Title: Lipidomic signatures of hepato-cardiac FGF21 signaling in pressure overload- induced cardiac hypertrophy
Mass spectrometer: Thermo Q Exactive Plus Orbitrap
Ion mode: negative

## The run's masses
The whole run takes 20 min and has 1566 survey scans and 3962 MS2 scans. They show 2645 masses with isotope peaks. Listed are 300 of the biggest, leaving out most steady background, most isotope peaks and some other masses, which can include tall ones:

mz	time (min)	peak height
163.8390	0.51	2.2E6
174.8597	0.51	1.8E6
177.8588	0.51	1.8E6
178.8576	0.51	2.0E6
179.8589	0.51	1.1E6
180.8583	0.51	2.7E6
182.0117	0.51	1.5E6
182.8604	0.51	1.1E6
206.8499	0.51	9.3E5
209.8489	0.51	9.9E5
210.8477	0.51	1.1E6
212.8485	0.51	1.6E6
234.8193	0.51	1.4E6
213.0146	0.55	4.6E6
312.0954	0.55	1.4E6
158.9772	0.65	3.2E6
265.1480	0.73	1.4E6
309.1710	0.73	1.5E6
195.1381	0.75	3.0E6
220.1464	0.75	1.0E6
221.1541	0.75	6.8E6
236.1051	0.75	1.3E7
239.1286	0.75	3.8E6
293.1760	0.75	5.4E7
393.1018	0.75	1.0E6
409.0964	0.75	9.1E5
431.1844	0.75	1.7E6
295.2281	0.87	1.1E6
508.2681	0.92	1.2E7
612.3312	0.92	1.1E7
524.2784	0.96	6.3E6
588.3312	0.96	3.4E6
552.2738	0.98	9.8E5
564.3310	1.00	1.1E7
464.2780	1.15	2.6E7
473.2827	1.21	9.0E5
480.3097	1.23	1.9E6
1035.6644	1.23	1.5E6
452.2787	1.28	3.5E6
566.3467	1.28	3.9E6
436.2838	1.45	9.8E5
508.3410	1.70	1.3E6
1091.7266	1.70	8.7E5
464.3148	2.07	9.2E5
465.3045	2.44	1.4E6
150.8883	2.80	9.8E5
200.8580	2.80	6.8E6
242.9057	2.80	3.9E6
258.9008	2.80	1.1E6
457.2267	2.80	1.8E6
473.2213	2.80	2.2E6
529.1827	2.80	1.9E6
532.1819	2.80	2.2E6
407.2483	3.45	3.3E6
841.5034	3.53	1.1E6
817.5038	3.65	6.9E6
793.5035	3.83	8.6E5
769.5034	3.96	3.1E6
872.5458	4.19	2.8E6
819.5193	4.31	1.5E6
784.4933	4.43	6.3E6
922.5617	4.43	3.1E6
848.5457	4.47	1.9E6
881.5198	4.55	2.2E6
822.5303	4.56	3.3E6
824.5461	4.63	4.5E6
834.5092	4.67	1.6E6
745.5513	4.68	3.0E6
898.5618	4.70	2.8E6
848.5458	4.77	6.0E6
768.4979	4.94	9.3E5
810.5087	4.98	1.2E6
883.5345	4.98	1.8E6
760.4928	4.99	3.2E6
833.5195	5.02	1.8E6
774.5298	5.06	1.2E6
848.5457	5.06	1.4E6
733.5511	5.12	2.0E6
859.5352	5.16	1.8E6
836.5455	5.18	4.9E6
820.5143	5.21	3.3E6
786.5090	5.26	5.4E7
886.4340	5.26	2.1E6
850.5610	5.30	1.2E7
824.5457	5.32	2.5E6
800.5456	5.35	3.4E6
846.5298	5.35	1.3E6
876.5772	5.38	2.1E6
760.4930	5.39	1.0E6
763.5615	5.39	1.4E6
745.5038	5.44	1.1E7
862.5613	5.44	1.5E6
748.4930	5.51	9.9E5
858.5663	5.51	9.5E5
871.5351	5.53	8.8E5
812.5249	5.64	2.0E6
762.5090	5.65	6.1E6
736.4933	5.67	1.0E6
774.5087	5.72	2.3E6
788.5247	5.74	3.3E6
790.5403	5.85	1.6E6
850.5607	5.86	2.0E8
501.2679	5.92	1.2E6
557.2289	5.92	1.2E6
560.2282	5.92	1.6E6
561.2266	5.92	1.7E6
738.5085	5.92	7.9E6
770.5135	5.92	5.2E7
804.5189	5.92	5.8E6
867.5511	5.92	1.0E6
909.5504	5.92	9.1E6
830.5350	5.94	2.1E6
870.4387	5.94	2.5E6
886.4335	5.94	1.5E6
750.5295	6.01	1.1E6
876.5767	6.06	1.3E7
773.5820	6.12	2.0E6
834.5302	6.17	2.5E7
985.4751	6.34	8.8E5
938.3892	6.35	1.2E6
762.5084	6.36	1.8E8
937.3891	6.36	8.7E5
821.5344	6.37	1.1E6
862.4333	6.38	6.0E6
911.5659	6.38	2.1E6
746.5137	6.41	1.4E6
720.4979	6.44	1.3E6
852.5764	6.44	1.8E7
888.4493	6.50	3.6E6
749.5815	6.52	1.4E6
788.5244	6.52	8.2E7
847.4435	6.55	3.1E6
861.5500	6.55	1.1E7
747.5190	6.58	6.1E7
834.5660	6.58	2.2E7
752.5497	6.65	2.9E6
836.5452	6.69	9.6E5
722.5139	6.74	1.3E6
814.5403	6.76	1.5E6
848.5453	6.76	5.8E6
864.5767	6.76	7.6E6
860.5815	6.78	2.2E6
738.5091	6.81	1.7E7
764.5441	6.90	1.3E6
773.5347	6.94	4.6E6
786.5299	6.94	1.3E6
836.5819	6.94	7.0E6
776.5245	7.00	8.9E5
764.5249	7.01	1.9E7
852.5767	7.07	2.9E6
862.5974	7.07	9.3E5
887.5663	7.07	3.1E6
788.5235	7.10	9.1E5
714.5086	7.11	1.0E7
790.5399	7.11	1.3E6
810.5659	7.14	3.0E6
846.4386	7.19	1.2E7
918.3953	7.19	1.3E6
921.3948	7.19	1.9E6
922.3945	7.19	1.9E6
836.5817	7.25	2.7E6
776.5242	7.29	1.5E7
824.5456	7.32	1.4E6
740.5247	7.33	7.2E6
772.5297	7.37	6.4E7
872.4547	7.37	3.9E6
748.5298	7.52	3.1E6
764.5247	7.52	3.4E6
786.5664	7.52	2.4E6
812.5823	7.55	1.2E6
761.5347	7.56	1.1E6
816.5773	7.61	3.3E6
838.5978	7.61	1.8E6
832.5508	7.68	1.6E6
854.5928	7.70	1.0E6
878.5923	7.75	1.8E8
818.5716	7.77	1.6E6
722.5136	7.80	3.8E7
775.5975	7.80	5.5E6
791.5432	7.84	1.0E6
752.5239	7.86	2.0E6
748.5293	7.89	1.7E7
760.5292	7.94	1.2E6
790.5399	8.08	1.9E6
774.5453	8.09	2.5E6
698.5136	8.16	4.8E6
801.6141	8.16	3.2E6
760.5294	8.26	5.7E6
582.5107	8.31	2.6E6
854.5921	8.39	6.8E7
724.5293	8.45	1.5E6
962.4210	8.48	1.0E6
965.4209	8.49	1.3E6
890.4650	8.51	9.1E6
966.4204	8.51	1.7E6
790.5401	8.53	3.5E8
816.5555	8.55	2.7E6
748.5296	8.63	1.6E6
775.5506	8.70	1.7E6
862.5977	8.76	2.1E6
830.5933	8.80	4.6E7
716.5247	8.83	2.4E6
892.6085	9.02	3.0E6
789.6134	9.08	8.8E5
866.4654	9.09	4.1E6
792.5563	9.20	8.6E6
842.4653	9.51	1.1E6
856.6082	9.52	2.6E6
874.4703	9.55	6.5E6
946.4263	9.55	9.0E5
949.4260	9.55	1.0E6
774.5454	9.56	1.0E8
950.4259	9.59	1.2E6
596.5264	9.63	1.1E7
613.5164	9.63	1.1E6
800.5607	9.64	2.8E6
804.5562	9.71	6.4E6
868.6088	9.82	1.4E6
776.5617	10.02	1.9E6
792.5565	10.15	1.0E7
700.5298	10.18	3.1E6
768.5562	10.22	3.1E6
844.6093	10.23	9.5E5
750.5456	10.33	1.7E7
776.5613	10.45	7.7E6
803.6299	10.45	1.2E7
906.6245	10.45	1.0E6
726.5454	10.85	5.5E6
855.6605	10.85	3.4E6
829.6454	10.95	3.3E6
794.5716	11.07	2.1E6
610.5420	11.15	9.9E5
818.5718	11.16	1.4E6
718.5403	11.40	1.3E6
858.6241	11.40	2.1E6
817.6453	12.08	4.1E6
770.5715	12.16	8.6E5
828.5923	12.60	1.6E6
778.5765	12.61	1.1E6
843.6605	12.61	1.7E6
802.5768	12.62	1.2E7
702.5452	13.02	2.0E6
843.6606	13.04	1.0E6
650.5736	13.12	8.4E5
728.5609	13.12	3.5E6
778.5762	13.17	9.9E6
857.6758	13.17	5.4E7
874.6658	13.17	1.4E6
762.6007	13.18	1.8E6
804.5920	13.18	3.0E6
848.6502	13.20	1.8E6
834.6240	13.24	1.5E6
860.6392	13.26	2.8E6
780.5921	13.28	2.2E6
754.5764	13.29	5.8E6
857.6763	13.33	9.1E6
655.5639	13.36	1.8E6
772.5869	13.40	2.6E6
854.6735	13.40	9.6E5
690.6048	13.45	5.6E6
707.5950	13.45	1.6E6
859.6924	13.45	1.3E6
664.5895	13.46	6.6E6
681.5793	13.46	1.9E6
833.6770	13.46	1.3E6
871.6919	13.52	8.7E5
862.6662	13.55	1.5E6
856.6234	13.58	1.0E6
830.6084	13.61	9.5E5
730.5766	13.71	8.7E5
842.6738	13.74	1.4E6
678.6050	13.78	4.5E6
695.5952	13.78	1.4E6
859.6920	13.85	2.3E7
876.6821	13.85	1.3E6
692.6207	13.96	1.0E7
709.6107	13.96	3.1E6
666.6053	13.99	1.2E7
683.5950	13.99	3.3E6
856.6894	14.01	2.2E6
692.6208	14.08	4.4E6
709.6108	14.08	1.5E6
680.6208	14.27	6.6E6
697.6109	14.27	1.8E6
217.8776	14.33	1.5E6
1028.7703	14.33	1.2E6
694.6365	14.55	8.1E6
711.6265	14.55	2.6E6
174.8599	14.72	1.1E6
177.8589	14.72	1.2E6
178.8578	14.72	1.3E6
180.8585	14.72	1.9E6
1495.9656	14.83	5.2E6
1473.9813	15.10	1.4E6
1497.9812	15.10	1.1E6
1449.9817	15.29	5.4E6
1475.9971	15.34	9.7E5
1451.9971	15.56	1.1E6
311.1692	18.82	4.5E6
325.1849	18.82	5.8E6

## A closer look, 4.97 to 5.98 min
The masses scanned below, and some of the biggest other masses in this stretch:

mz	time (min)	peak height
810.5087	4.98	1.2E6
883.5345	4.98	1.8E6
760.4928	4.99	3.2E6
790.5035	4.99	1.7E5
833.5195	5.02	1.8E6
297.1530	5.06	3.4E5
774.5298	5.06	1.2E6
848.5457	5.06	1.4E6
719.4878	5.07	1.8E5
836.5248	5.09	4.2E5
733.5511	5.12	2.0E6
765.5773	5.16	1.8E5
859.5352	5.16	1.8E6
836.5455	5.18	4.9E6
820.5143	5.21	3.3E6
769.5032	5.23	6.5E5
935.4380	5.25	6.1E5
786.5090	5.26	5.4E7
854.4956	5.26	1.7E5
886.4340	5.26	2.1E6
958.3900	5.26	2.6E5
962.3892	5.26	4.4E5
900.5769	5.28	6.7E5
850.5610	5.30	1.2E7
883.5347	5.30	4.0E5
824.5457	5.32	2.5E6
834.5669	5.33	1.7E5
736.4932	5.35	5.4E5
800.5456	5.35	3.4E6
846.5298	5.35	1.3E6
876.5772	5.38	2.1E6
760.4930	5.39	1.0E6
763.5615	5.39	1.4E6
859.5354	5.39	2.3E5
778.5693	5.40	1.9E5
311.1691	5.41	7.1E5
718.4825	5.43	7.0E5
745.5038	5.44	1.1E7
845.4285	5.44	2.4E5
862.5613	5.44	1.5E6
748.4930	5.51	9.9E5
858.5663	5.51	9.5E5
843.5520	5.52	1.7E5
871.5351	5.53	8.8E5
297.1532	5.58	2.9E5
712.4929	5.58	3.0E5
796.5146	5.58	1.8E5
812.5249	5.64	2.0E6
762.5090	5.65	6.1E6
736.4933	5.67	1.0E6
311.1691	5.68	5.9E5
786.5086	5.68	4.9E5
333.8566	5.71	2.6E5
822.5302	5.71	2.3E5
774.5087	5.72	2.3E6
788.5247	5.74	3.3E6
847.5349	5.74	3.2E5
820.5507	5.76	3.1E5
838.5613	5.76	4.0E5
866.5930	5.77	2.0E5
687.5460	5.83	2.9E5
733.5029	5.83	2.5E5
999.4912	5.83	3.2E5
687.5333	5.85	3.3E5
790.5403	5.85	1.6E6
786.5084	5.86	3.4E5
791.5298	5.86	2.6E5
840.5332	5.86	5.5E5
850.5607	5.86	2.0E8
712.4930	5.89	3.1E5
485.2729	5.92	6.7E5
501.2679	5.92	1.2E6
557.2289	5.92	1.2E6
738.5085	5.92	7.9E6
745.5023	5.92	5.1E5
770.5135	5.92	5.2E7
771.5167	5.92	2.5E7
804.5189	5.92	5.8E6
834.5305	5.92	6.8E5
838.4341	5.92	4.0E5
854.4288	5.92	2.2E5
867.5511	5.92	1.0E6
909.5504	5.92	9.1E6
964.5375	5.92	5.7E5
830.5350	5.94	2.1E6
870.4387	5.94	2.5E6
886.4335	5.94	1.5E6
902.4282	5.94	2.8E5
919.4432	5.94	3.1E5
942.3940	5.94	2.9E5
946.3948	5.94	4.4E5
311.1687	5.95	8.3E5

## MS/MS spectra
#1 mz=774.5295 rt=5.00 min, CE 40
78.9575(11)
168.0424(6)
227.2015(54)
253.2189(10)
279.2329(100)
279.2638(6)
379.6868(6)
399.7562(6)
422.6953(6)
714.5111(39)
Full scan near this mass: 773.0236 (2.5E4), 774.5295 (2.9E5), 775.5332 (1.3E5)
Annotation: Level 3: PC 14:0_18:2 | C40H76NO8P | [M+HCOO]-.
Peak formulas, by exact mass:
- 168.0424 C4H11NO4P-
- 227.2015 C14H27O2-
- 279.2329 C18H31O2-

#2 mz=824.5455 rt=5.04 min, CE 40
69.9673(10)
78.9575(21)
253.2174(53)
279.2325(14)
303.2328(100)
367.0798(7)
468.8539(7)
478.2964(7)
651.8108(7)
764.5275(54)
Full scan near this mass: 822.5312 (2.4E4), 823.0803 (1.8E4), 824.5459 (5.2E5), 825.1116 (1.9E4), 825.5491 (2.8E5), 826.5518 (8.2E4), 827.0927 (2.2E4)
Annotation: Likely formula C44H78NO8P ([M+HCOO]-, ion C45H79NO10P-). Confidence 0.97. Class: Glycerophospholipids.
Peak formulas, by exact mass:
- 253.2174 C16H29O2-
- 279.2325 C18H31O2-
- 303.2328 C20H31O2-
- 367.0798 C13H20O10P-

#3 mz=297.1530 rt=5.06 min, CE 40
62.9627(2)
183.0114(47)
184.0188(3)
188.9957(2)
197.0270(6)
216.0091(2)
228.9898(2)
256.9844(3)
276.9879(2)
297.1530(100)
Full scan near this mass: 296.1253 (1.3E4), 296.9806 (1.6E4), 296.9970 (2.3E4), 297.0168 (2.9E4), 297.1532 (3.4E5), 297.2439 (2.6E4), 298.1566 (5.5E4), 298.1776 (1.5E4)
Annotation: Candidate ion formulas, none certain: C16H25O3S-, score 0.33.

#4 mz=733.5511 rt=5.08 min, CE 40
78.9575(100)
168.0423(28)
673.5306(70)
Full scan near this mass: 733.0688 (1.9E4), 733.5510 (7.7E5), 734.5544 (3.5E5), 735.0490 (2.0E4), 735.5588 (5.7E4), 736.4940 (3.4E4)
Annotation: [M+HCOO]- of SM 33:1;O2, C38H77N2O6P (rule-based lipid annotation).
Peak formulas, by exact mass:
- 168.0423 C4H11NO4P-

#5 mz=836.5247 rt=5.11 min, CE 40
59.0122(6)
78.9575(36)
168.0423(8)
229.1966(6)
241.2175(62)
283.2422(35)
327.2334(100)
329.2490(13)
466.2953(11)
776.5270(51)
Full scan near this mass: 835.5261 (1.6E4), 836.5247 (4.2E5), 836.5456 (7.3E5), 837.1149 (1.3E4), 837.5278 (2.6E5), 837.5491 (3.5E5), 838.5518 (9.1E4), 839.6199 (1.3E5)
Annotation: Likely formula C49H76NO8P ([M-H]-, ion C49H75NO8P-). Confidence 0.95. Class: Glycerophospholipids.
Peak formulas, by exact mass:
- 168.0423 C4H11NO4P-
- 229.1966 C17H25-
- 241.2175 C15H29O2-
- 283.2422 C21H31-
- 327.2334 C22H31O2-
- 329.2490 C22H33O2-
- 466.2953 C29H40NO4-

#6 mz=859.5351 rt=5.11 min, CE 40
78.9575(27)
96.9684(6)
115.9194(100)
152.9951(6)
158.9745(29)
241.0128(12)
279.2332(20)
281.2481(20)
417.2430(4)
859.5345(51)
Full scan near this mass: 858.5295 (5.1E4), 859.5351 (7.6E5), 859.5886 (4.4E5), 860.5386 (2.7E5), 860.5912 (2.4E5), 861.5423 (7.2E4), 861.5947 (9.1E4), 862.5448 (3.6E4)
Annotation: Level 3: PI 18:1_18:2 | C45H81O13P | [M-H]-.
Peak formulas, by exact mass:
- 152.9951 C3H6O5P-
- 279.2332 C18H31O2-
- 281.2481 C18H33O2-
- 859.5345 C45H80O13P- (precursor)

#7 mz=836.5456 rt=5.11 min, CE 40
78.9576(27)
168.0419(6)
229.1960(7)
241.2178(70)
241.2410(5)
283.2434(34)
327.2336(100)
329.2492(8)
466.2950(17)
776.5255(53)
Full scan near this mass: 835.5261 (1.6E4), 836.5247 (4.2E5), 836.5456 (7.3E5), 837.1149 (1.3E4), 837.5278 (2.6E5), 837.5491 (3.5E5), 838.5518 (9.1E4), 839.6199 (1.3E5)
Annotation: [M+HCOO]- of PC 15:0_22:6, C45H78NO8P (rule-based lipid annotation).
Peak formulas, by exact mass:
- 168.0419 C4H11NO4P-
- 229.1960 C17H25-
- 241.2178 C15H29O2-
- 283.2434 C21H31-
- 329.2492 C22H33O2-
- 466.2950 C29H40NO4-

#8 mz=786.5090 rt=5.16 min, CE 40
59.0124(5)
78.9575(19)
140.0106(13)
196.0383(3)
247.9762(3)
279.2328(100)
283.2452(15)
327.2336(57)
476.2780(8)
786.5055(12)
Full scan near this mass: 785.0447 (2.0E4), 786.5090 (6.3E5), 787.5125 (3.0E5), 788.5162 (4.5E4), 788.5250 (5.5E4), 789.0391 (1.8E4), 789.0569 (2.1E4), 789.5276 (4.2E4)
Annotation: [M-H]- of PE 18:2_22:6, C45H74NO8P (rule-based lipid annotation).
Peak formulas, by exact mass:
- 140.0106 C6H4O4-•
- 279.2328 C18H31O2-
- 476.2780 C23H43NO7P-
- 786.5055 C45H73NO8P- (precursor)

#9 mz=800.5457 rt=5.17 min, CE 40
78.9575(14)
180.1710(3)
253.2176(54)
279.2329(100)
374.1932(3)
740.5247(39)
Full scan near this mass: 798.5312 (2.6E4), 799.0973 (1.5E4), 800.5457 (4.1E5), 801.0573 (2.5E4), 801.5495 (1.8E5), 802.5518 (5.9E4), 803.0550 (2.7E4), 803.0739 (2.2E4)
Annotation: Fragments are those of a phosphatidylcholine. Mass fits PC 16:1_18:2, C42H78NO8P, as [M+HCOO]-.
Peak formulas, by exact mass:
- 253.2176 C16H29O2-
- 279.2329 C18H31O2-
- 740.5247 C41H75NO8P- (loss of C2H4O2)

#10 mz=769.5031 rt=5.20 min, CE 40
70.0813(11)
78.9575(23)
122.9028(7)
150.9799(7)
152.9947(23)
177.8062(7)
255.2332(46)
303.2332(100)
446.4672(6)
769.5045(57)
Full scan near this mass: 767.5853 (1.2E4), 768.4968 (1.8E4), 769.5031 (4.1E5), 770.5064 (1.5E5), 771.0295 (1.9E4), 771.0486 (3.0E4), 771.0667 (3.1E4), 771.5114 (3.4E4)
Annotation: The fragments point to phosphatidylglycerol (or its isomer BMP): PG 16:0_20:4, C42H75O10P, [M-H]-.
Peak formulas, by exact mass:
- 150.9799 C3H4O5P-
- 152.9947 C3H6O5P-
- 255.2332 C16H31O2-
- 303.2332 C20H31O2-
- 769.5045 C42H74O10P- (precursor)

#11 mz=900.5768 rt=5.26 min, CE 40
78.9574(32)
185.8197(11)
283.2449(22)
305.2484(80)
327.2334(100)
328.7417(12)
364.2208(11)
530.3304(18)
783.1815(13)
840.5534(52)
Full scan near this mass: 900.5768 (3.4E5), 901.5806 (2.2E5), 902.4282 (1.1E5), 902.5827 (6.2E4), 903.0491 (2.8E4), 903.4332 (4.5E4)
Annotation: Lipid: PC 20:3_22:6 (C50H82NO8P, [M+HCOO]-). Double-bond positions are not determined.
Peak formulas, by exact mass:
- 305.2484 C20H33O2-
- 327.2334 C22H31O2-
- 840.5534 C49H79NO8P- (loss of C2H4O2)

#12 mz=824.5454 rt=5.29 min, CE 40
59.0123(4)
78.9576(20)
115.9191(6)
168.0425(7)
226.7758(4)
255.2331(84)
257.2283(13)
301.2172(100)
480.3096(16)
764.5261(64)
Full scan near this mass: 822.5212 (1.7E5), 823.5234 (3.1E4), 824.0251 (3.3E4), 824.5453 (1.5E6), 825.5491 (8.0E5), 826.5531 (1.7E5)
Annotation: The fragments point to phosphatidylcholine: PC 16:0_20:5, C44H78NO8P, [M+HCOO]-.
Peak formulas, by exact mass:
- 168.0425 C4H11NO4P-
- 255.2331 C16H31O2-
- 301.2172 C20H29O2-
- 480.3096 C23H47NO7P-

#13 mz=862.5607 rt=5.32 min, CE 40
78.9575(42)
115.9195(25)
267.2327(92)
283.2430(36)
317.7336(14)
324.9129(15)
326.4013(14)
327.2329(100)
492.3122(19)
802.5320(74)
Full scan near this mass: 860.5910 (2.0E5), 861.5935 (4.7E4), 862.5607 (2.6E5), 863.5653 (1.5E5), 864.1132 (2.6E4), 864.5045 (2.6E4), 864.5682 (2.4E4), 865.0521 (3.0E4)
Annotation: Best ion formula, uncertain: C48H81NO10P-.
Peak formulas, by exact mass:
- 267.2327 C17H31O2-
- 283.2430 C21H31-
- 327.2329 C22H31O2-
- 492.3122 C31H42NO4-

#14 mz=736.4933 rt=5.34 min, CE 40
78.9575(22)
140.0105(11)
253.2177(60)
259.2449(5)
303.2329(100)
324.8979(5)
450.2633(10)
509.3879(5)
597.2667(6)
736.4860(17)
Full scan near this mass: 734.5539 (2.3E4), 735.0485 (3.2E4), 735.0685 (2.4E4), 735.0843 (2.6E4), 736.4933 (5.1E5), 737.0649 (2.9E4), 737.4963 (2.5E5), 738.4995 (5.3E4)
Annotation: Fragments are those of a phosphatidylethanolamine. Mass fits PE 16:1_20:4, C41H72NO8P, as [M-H]-.
Peak formulas, by exact mass:
- 140.0105 C6H4O4-•
- 253.2177 C16H29O2-
- 303.2329 C20H31O2-
- 450.2633 C21H41NO7P-
- 736.4860 C41H71NO8P- (precursor)

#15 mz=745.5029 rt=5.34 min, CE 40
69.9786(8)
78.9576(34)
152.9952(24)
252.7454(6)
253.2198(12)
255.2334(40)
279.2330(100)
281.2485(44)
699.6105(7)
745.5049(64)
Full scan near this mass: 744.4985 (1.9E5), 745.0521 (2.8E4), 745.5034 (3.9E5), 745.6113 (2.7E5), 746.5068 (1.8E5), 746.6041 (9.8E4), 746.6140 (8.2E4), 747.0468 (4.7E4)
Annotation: PG 16:0_18:2, C40H75O10P, [M-H]-; phosphatidylglycerol (or its isomer BMP) by its class-specific fragments.
Peak formulas, by exact mass:
- 152.9952 C3H6O5P-
- 255.2334 C16H31O2-
- 279.2330 C18H31O2-
- 281.2485 C18H33O2-
- 745.5049 C40H74O10P- (precursor)

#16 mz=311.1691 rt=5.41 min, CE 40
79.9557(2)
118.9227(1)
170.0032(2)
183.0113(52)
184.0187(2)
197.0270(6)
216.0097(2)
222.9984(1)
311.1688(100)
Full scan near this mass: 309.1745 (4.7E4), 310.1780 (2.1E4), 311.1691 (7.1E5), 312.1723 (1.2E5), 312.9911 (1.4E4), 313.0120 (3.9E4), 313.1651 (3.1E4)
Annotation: Likely formula C17H28O3S ([M-H]-, ion C17H27O3S-). Confidence 0.99. Class: Benzene and substituted derivatives.
Ranked candidates for C17H28O3S [M-H]-:
- 4-undecan-3-ylbenzenesulfonic acid, CCCCCCCCC(CC)c1ccc(S(=O)(=O)O)cc1, p=13%
- 4-undecan-6-ylbenzenesulfonic acid, CCCCCC(CCCCC)c1ccc(S(=O)(=O)O)cc1, p=11%
- C11-LAS, CCCCCCC(CCCC)c1ccc(S(=O)(=O)O)cc1, p=7%
- 4-undecan-2-ylbenzenesulfonic acid, CCCCCCCCCC(C)c1ccc(S(=O)(=O)O)cc1, p=7%
- not listed, p=62%
Peak formulas, by exact mass:
- 183.0113 C8H7O3S- (loss of C9H20)
- 197.0270 C9H9O3S- (loss of C8H18)
- 311.1688 C17H27O3S- (precursor)

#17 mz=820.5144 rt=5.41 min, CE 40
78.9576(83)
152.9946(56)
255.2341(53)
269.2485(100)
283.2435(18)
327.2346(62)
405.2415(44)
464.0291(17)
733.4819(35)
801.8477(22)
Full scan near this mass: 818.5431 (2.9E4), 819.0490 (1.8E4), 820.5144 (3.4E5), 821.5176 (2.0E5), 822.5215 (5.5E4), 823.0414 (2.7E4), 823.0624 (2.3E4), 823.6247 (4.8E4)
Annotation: PS 17:0_22:6, C45H76NO10P, [M-H]-; phosphatidylserine by its class-specific fragments.
Peak formulas, by exact mass:
- 269.2485 C17H33O2-
- 283.2435 C21H31-
- 405.2415 C20H38O6P-
- 733.4819 C42H70O8P- (loss of C3H5NO2)

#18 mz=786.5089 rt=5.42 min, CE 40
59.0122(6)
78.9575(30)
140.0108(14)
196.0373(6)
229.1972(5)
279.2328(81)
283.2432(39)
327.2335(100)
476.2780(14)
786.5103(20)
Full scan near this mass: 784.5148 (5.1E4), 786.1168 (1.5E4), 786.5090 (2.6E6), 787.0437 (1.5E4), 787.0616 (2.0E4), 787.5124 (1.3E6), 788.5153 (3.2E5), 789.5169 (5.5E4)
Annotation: PE 18:2_22:6, C45H74NO8P, [M-H]-; phosphatidylethanolamine by its class-specific fragments.
Peak formulas, by exact mass:
- 140.0108 C2H7NO4P-
- 196.0373 C5H11NO5P-
- 279.2328 C18H31O2-
- 283.2432 C21H31-
- 327.2335 C22H31O2-
- 476.2780 C23H43NO7P-
- 786.5103 C45H73NO8P- (precursor)

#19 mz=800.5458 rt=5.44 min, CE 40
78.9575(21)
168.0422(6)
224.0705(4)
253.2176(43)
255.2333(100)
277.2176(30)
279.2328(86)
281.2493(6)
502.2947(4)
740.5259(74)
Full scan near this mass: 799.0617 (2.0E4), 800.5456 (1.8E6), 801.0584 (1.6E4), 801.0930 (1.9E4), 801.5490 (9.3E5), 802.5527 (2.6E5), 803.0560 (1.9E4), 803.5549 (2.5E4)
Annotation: [M+HCOO]- of PC 34:3, C42H78NO8P (rule-based lipid annotation).
Peak formulas, by exact mass:
- 168.0422 C4H11NO4P-
- 224.0705 C14H10NO2-
- 253.2176 C16H29O2-
- 255.2333 C16H31O2-
- 277.2176 C18H29O2-
- 279.2328 C18H31O2-
- 281.2493 C18H33O2-

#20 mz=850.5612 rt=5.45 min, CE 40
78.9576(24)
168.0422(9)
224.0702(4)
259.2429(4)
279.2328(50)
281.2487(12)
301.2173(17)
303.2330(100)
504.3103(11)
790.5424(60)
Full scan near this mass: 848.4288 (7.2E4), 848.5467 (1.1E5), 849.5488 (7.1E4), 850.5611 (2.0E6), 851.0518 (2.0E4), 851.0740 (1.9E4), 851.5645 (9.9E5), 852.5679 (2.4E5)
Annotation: [M+HCOO]- of PC 18:2_20:4, C46H80NO8P (rule-based lipid annotation).
Peak formulas, by exact mass:
- 168.0422 C4H11NO4P-
- 279.2328 C18H31O2-
- 281.2487 C18H33O2-
- 301.2173 C20H29O2-
- 303.2330 C20H31O2-
- 504.3103 C25H47NO7P-

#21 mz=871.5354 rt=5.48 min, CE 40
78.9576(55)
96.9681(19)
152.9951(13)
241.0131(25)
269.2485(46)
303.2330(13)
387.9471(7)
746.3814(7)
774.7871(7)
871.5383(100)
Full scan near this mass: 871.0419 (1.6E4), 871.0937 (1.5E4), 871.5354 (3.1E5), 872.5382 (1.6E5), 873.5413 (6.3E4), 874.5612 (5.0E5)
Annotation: The fragments point to phosphatidylinositol: PI 17:0_20:4, C46H81O13P, [M-H]-.
Peak formulas, by exact mass:
- 152.9951 C3H6O5P-
- 269.2485 C17H33O2-
- 303.2330 C20H31O2-
- 871.5383 C46H80O13P- (precursor)

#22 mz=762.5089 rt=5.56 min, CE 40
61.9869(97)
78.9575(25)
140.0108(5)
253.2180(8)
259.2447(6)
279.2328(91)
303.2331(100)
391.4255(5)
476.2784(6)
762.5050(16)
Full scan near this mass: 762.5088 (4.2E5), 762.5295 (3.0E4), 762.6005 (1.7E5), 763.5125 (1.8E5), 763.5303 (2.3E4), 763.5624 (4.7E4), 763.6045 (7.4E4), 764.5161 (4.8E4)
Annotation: Lipid: PE 18:2_20:4 (C43H74NO8P, [M-H]-).
Peak formulas, by exact mass:
- 140.0108 C2H7NO4P-
- 279.2328 C18H31O2-
- 303.2331 C20H31O2-
- 476.2784 C23H43NO7P-
- 762.5050 C43H73NO8P- (precursor)

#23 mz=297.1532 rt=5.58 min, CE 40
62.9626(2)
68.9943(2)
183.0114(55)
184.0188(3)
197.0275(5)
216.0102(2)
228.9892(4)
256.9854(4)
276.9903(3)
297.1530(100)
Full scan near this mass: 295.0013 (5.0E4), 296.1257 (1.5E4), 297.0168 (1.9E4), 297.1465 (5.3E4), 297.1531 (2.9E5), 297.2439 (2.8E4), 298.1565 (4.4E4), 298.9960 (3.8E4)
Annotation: Best ion formula, uncertain: C16H25O3S-. The call may need more than this one scan. Confidence 0.71.
Peak formulas, by exact mass:
- 183.0114 C8H7O3S- (loss of C8H18)
- 197.0275 C9H9O3S- (loss of C7H16)
- 297.1530 C16H25O3S- (precursor)

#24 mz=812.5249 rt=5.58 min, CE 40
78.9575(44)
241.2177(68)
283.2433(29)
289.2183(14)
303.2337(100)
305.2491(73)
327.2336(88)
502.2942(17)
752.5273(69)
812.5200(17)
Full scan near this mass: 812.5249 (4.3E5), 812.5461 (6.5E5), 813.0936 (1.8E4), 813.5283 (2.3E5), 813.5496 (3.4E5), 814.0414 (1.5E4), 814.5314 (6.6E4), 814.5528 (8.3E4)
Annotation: Likely formula C47H76NO8P ([M-H]-, ion C47H75NO8P-). Confidence 0.99.
Peak formulas, by exact mass:
- 241.2177 C15H29O2-
- 283.2433 C21H31-
- 305.2491 C20H33O2-
- 502.2942 C25H45NO7P-
- 812.5200 C47H75NO8P- (precursor)

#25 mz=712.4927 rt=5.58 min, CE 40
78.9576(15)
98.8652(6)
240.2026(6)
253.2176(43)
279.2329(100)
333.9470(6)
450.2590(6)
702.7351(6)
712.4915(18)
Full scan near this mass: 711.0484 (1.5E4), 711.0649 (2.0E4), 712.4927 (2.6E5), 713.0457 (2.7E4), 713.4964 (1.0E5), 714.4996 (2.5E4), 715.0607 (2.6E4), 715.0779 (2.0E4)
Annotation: Likely formula C39H72NO8P ([M-H]-, ion C39H71NO8P-). Confidence 0.98. Class: Glycerophospholipids.
Peak formulas, by exact mass:
- 253.2176 C16H29O2-
- 279.2329 C18H31O2-
- 712.4915 C39H71NO8P- (precursor)

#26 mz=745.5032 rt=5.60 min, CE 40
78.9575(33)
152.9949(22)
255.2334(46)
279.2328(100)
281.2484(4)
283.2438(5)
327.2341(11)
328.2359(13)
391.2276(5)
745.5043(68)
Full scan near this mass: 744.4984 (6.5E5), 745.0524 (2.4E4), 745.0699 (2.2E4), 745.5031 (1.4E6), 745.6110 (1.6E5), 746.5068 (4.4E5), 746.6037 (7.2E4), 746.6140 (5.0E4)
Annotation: Fragments are those of a phosphatidylglycerol (or its isomer BMP). Mass fits PG 16:0_18:2, C40H75O10P, as [M-H]-.
Peak formulas, by exact mass:
- 152.9949 C3H6O5P-
- 255.2334 C16H31O2-
- 279.2328 C18H31O2-
- 281.2484 C18H33O2-
- 391.2276 C26H31O3-
- 745.5043 C40H74O10P- (precursor)

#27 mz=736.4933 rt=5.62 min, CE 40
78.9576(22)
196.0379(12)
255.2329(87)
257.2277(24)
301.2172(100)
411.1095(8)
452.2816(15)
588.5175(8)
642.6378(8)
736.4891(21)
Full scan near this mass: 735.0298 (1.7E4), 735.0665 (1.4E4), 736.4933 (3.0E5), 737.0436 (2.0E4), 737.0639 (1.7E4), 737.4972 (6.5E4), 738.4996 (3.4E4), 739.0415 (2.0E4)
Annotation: The fragments point to phosphatidylethanolamine: PE 16:0_20:5, C41H72NO8P, [M-H]-.
Peak formulas, by exact mass:
- 196.0379 C5H11NO5P-
- 255.2329 C16H31O2-
- 257.2277 C19H29-
- 301.2172 C20H29O2-
- 736.4891 C41H71NO8P- (precursor)

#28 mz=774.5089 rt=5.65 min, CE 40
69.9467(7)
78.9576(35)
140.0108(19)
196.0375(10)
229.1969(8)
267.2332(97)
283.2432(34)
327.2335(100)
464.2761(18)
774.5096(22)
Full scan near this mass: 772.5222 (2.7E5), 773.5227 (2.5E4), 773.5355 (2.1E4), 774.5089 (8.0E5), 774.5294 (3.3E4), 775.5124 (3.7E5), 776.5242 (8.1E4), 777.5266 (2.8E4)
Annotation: Lipid: PE 17:1_22:6 (C44H74NO8P, [M-H]-).
Peak formulas, by exact mass:
- 140.0108 C2H7NO4P-
- 196.0375 C5H11NO5P-
- 229.1969 C17H25-
- 267.2332 C17H31O2-
- 283.2432 C21H31-
- 327.2335 C22H31O2-
- 774.5096 C44H73NO8P- (precursor)

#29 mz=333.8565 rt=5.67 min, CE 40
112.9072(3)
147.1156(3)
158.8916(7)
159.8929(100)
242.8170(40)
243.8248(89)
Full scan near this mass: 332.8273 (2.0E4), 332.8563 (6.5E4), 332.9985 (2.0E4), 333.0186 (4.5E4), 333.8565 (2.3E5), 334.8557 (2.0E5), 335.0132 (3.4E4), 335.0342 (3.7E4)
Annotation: Reads as inorganic or metal-containing ion. Confidence 0.80.

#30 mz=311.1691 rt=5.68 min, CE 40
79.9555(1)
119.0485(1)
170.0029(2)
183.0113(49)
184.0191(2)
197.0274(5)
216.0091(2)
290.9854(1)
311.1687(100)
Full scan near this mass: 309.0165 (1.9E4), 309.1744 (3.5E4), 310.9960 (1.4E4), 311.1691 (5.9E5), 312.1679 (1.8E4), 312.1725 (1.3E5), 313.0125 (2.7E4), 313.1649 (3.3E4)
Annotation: Likely formula C17H28O3S ([M-H]-, ion C17H27O3S-). Confidence 0.98. Class: Benzene and substituted derivatives.
Ranked candidates for C17H28O3S [M-H]-:
- 4-undecan-3-ylbenzenesulfonic acid, CCCCCCCCC(CC)c1ccc(S(=O)(=O)O)cc1, p=13%
- 4-undecan-6-ylbenzenesulfonic acid, CCCCCC(CCCCC)c1ccc(S(=O)(=O)O)cc1, p=11%
- C11-LAS, CCCCCCC(CCCC)c1ccc(S(=O)(=O)O)cc1, p=7%
- 4-undecan-2-ylbenzenesulfonic acid, CCCCCCCCCC(C)c1ccc(S(=O)(=O)O)cc1, p=7%
- not listed, p=62%
Peak formulas, by exact mass:
- 183.0113 C8H7O3S- (loss of C9H20)
- 197.0274 C9H9O3S- (loss of C8H18)
- 311.1687 C17H27O3S- (precursor)

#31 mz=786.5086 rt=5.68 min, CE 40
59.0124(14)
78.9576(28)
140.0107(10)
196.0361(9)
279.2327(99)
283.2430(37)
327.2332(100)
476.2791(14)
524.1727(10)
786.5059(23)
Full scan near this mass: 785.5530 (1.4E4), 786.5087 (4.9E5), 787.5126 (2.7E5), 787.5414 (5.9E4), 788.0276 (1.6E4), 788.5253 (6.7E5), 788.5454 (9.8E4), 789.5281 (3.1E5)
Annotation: Lipid: PE 18:2_22:6 (C45H74NO8P, [M-H]-).
Peak formulas, by exact mass:
- 140.0107 C2H7NO4P-
- 279.2327 C18H31O2-
- 283.2430 C21H31-
- 327.2332 C22H31O2-
- 786.5059 C45H73NO8P- (precursor)

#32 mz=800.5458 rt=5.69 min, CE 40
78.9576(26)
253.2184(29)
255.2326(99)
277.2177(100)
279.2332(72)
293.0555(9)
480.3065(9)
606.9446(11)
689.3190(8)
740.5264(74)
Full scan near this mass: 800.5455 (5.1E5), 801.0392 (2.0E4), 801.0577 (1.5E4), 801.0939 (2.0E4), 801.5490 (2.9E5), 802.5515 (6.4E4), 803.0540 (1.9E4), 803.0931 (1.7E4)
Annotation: PC 16:0_18:3, C42H78NO8P, [M+HCOO]-; phosphatidylcholine by its class-specific fragments.
Peak formulas, by exact mass:
- 255.2326 C16H31O2-
- 277.2177 C18H29O2-
- 279.2332 C18H31O2-

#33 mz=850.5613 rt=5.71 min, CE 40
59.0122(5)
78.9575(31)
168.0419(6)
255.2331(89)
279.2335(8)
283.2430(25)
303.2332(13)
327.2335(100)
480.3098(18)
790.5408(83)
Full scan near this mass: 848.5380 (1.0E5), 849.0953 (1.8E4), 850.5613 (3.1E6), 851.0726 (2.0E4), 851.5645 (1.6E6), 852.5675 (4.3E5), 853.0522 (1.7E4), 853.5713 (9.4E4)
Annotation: PC 16:0_22:6, C46H80NO8P, [M+HCOO]-; phosphatidylcholine by its class-specific fragments. Chain lengths come from the fragments; sn-positions and double-bond positions are open.
Peak formulas, by exact mass:
- 255.2331 C16H31O2-
- 279.2335 C18H31O2-
- 283.2430 C21H31-
- 303.2332 C20H31O2-
- 327.2335 C22H31O2-
- 480.3098 C23H47NO7P-
- 790.5408 C45H77NO8P- (loss of C2H4O2)

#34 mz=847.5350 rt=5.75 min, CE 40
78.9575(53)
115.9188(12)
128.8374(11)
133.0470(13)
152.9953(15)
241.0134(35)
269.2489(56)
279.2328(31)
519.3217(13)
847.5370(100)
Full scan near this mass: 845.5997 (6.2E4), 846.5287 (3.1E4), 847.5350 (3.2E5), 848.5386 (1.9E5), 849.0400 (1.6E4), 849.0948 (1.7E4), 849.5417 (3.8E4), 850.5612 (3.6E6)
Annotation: Lipid PI 35:2 (C44H81O13P, [M-H]-); chains and positions are not fixed. Confidence 0.95.
Peak formulas, by exact mass:
- 152.9953 C3H6O5P-
- 269.2489 C17H33O2-
- 279.2328 C18H31O2-
- 847.5370 C44H80O13P- (precursor)

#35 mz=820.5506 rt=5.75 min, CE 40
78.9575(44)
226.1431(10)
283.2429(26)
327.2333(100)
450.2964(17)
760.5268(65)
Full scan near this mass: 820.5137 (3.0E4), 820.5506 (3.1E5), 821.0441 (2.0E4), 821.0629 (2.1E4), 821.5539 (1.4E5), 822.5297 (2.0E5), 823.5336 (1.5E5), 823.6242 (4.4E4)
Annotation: Best ion formula, uncertain: C46H79NO9P-.
Peak formulas, by exact mass:
- 283.2429 C21H31-
- 327.2333 C22H31O2-
- 760.5268 C44H75NO7P- (loss of C2H4O2)

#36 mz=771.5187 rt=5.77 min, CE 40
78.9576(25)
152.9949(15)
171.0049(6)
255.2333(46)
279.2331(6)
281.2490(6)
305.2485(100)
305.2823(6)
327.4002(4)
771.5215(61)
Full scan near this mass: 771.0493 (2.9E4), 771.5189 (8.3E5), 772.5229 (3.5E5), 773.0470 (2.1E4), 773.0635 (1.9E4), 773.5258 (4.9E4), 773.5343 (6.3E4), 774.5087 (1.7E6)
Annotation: The fragments point to phosphatidylglycerol (or its isomer BMP): PG 16:0_20:3, C42H77O10P, [M-H]-.
Peak formulas, by exact mass:
- 152.9949 C3H6O5P-
- 255.2333 C16H31O2-
- 279.2331 C18H31O2-
- 281.2490 C18H33O2-
- 305.2485 C20H33O2-
- 771.5215 C42H76O10P- (precursor)

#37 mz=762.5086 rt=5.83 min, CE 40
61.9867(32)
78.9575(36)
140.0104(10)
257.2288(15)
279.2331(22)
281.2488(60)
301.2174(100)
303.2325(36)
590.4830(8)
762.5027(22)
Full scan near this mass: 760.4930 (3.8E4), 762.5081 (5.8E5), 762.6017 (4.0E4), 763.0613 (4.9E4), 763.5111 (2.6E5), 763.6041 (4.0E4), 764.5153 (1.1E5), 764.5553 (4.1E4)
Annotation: Level 3: PE 38:6 | C43H74NO8P | [M-H]-.
Peak formulas, by exact mass:
- 279.2331 C18H31O2-
- 281.2488 C18H33O2-
- 301.2174 C20H29O2-
- 303.2325 C20H31O2-
- 762.5027 C43H73NO8P- (precursor)

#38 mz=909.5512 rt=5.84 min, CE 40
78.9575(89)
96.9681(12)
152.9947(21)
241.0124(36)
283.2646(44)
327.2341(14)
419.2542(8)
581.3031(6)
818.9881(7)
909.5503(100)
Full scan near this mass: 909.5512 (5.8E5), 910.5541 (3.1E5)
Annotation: [M-H]- of PI 18:0_22:6, C49H83O13P (rule-based lipid annotation).
Peak formulas, by exact mass:
- 152.9947 C3H6O5P-
- 241.0124 C6H10O8P-
- 283.2646 C18H35O2-
- 909.5503 C49H82O13P- (precursor)

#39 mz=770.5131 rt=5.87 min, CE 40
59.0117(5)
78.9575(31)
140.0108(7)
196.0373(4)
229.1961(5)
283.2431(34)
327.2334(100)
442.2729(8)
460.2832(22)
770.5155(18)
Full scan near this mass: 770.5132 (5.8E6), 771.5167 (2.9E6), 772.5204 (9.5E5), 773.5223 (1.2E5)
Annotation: Likely formula C45H74NO7P ([M-H]-, ion C45H73NO7P-). Confidence 1.00.
Peak formulas, by exact mass:
- 140.0108 C2H7NO4P-
- 196.0373 C5H11NO5P-
- 229.1961 C17H25-
- 283.2431 C21H31-
- 327.2334 C22H31O2-
- 442.2729 C23H41NO5P-
- 460.2832 C23H43NO6P-
- 770.5155 C45H73NO7P- (precursor)

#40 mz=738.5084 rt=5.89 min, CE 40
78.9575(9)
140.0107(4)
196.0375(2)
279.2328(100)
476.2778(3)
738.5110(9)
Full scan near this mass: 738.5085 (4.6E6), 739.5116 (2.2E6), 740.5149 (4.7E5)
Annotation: Fragments are those of a phosphatidylethanolamine. Mass fits PE 18:2_18:2, C41H74NO8P, as [M-H]-.
Peak formulas, by exact mass:
- 279.2328 C18H31O2-
- 738.5110 C41H73NO8P- (precursor)

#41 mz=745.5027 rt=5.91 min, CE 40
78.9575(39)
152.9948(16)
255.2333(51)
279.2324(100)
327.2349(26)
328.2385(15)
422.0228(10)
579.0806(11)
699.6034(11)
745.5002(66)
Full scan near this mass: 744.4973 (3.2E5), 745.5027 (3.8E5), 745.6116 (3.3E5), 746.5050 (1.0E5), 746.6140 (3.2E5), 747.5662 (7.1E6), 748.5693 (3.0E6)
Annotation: PG 16:0_18:2, C40H75O10P, [M-H]-; phosphatidylglycerol (or its isomer BMP) by its class-specific fragments.
Peak formulas, by exact mass:
- 152.9948 C3H6O5P-
- 255.2333 C16H31O2-
- 279.2324 C18H31O2-
- 745.5002 C40H74O10P- (precursor)

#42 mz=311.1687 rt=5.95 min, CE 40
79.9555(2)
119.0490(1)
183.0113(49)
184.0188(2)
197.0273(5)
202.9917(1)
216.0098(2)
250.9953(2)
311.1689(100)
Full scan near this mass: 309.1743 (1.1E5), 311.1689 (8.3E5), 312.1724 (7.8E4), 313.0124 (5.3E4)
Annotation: Likely formula C17H28O3S ([M-H]-, ion C17H27O3S-). Confidence 0.99. Class: Benzene and substituted derivatives.
Ranked candidates for C17H28O3S [M-H]-:
- 4-undecan-3-ylbenzenesulfonic acid, CCCCCCCCC(CC)c1ccc(S(=O)(=O)O)cc1, p=13%
- 4-undecan-6-ylbenzenesulfonic acid, CCCCCC(CCCCC)c1ccc(S(=O)(=O)O)cc1, p=11%
- C11-LAS, CCCCCCC(CCCC)c1ccc(S(=O)(=O)O)cc1, p=7%
- 4-undecan-2-ylbenzenesulfonic acid, CCCCCCCCCC(C)c1ccc(S(=O)(=O)O)cc1, p=7%
- not listed, p=62%
Peak formulas, by exact mass:
- 183.0113 C8H7O3S- (loss of C9H20)
- 197.0273 C9H9O3S- (loss of C8H18)
- 311.1689 C17H27O3S- (precursor)

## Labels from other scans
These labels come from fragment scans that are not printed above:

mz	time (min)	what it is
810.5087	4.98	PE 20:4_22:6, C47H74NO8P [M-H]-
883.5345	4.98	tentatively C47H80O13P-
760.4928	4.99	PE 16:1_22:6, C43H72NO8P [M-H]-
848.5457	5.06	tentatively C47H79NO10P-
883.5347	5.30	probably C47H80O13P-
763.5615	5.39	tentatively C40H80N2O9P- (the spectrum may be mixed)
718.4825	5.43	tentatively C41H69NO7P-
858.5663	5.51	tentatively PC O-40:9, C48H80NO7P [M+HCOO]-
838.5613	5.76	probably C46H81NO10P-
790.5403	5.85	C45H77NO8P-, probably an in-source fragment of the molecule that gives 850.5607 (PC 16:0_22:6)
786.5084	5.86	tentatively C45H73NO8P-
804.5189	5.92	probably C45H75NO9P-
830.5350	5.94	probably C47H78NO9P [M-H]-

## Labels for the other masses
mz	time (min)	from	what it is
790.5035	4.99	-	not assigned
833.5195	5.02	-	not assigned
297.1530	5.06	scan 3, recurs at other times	not assigned (perhaps background, or a peak's tail)
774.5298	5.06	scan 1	PC 14:0_18:2, C40H76NO8P [M+HCOO]-
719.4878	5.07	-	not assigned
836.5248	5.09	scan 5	probably C49H76NO8P [M-H]-
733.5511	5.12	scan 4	SM 33:1;O2, C38H77N2O6P [M+HCOO]-
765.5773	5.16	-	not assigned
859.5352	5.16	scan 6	PI 18:1_18:2, C45H81O13P [M-H]-
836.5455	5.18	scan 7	PC 15:0_22:6, C45H78NO8P [M+HCOO]-
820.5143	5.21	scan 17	PS 17:0_22:6, C45H76NO10P [M-H]-
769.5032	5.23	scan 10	PG 16:0_20:4 or its isomer BMP, C42H75O10P [M-H]-
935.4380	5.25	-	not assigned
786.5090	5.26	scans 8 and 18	PE 18:2_22:6, C45H74NO8P [M-H]-
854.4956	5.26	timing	probably [M-H+HCOONa]- of the molecule that gives 786.5090 (PE 18:2_22:6)
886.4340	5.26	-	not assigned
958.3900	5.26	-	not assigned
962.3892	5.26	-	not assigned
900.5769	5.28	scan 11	PC 20:3_22:6, C50H82NO8P [M+HCOO]-
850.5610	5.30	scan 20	PC 18:2_20:4, C46H80NO8P [M+HCOO]-
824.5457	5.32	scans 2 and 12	PC 16:0_20:5, C44H78NO8P [M+HCOO]-
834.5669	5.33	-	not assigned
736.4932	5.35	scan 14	PE 16:1_20:4, C41H72NO8P [M-H]-
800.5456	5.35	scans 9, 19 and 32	PC 16:1_18:2, C42H78NO8P [M+HCOO]-
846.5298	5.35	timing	probably [M-H+HCOONa]- of the molecule that gives 824.5457 (PC 16:0_20:5)
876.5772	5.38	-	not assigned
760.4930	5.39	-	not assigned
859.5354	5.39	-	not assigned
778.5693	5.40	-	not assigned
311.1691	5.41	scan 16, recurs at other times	probably C17H28O3S [M-H]- (perhaps background, or a peak's tail)
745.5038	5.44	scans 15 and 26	PG 16:0_18:2 or its isomer BMP, C40H75O10P [M-H]-
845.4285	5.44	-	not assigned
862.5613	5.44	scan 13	tentatively C48H81NO10P-
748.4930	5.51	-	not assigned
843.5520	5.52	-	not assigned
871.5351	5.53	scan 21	PI 17:0_20:4, C46H81O13P [M-H]-
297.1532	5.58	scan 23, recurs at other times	tentatively C16H25O3S- (perhaps background, or a peak's tail)
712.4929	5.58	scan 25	probably C39H72NO8P [M-H]-
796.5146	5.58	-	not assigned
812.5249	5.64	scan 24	probably C47H76NO8P [M-H]-
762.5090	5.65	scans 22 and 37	PE 18:2_20:4, C43H74NO8P [M-H]-
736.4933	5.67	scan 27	PE 16:0_20:5, C41H72NO8P [M-H]-
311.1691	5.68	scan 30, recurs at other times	probably C17H28O3S [M-H]- (perhaps background, or a peak's tail)
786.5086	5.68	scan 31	PE 18:2_22:6, C45H74NO8P [M-H]-
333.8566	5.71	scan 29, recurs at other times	probably an inorganic or metal-containing ion (perhaps background, or a peak's tail)
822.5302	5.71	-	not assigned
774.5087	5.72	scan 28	PE 17:1_22:6, C44H74NO8P [M-H]-
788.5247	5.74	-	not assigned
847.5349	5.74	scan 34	PI 35:2, C44H81O13P [M-H]-
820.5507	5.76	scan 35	tentatively C46H79NO9P-
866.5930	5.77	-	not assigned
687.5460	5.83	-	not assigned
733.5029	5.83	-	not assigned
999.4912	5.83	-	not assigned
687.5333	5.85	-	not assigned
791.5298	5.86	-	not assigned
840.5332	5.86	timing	probably [M+Cl]- of the molecule that gives 850.5607 (PC 16:0_22:6)
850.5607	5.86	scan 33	PC 16:0_22:6, C46H80NO8P [M+HCOO]-
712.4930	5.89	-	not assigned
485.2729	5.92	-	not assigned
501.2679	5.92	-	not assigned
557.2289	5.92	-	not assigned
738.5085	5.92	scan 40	PE 18:2_18:2, C41H74NO8P [M-H]-
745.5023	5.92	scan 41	PG 16:0_18:2 or its isomer BMP, C40H75O10P [M-H]-
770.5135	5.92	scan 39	probably C45H74NO7P [M-H]-
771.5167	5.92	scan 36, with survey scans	probably an isotope peak of 770.5135, and not the ion that its scan alone suggests
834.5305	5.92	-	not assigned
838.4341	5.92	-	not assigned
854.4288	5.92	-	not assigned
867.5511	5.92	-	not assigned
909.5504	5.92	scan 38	PI 18:0_22:6, C49H83O13P [M-H]-
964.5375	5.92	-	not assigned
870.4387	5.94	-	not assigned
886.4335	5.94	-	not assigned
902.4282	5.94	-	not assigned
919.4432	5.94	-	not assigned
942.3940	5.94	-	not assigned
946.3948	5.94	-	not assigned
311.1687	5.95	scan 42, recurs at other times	probably C17H28O3S [M-H]- (perhaps background, or a peak's tail)

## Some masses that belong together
- At 5.26 min, 2 masses probably come from one molecule, PE 18:2_22:6 (C45H74NO8P): 786.5090 [M-H]- and 854.4956 [M-H+HCOONa]-.
- At 5.32 min, 2 masses probably come from one molecule, PC 16:0_20:5 (C44H78NO8P): 824.5457 [M+HCOO]- and 846.5298 [M-H+HCOONa]-.
- At 5.86 min, 3 masses probably come from one molecule, PC 16:0_22:6 (C46H80NO8P): 850.5607 [M+HCOO]-, 840.5332 [M+Cl]- and 790.5403 fragment.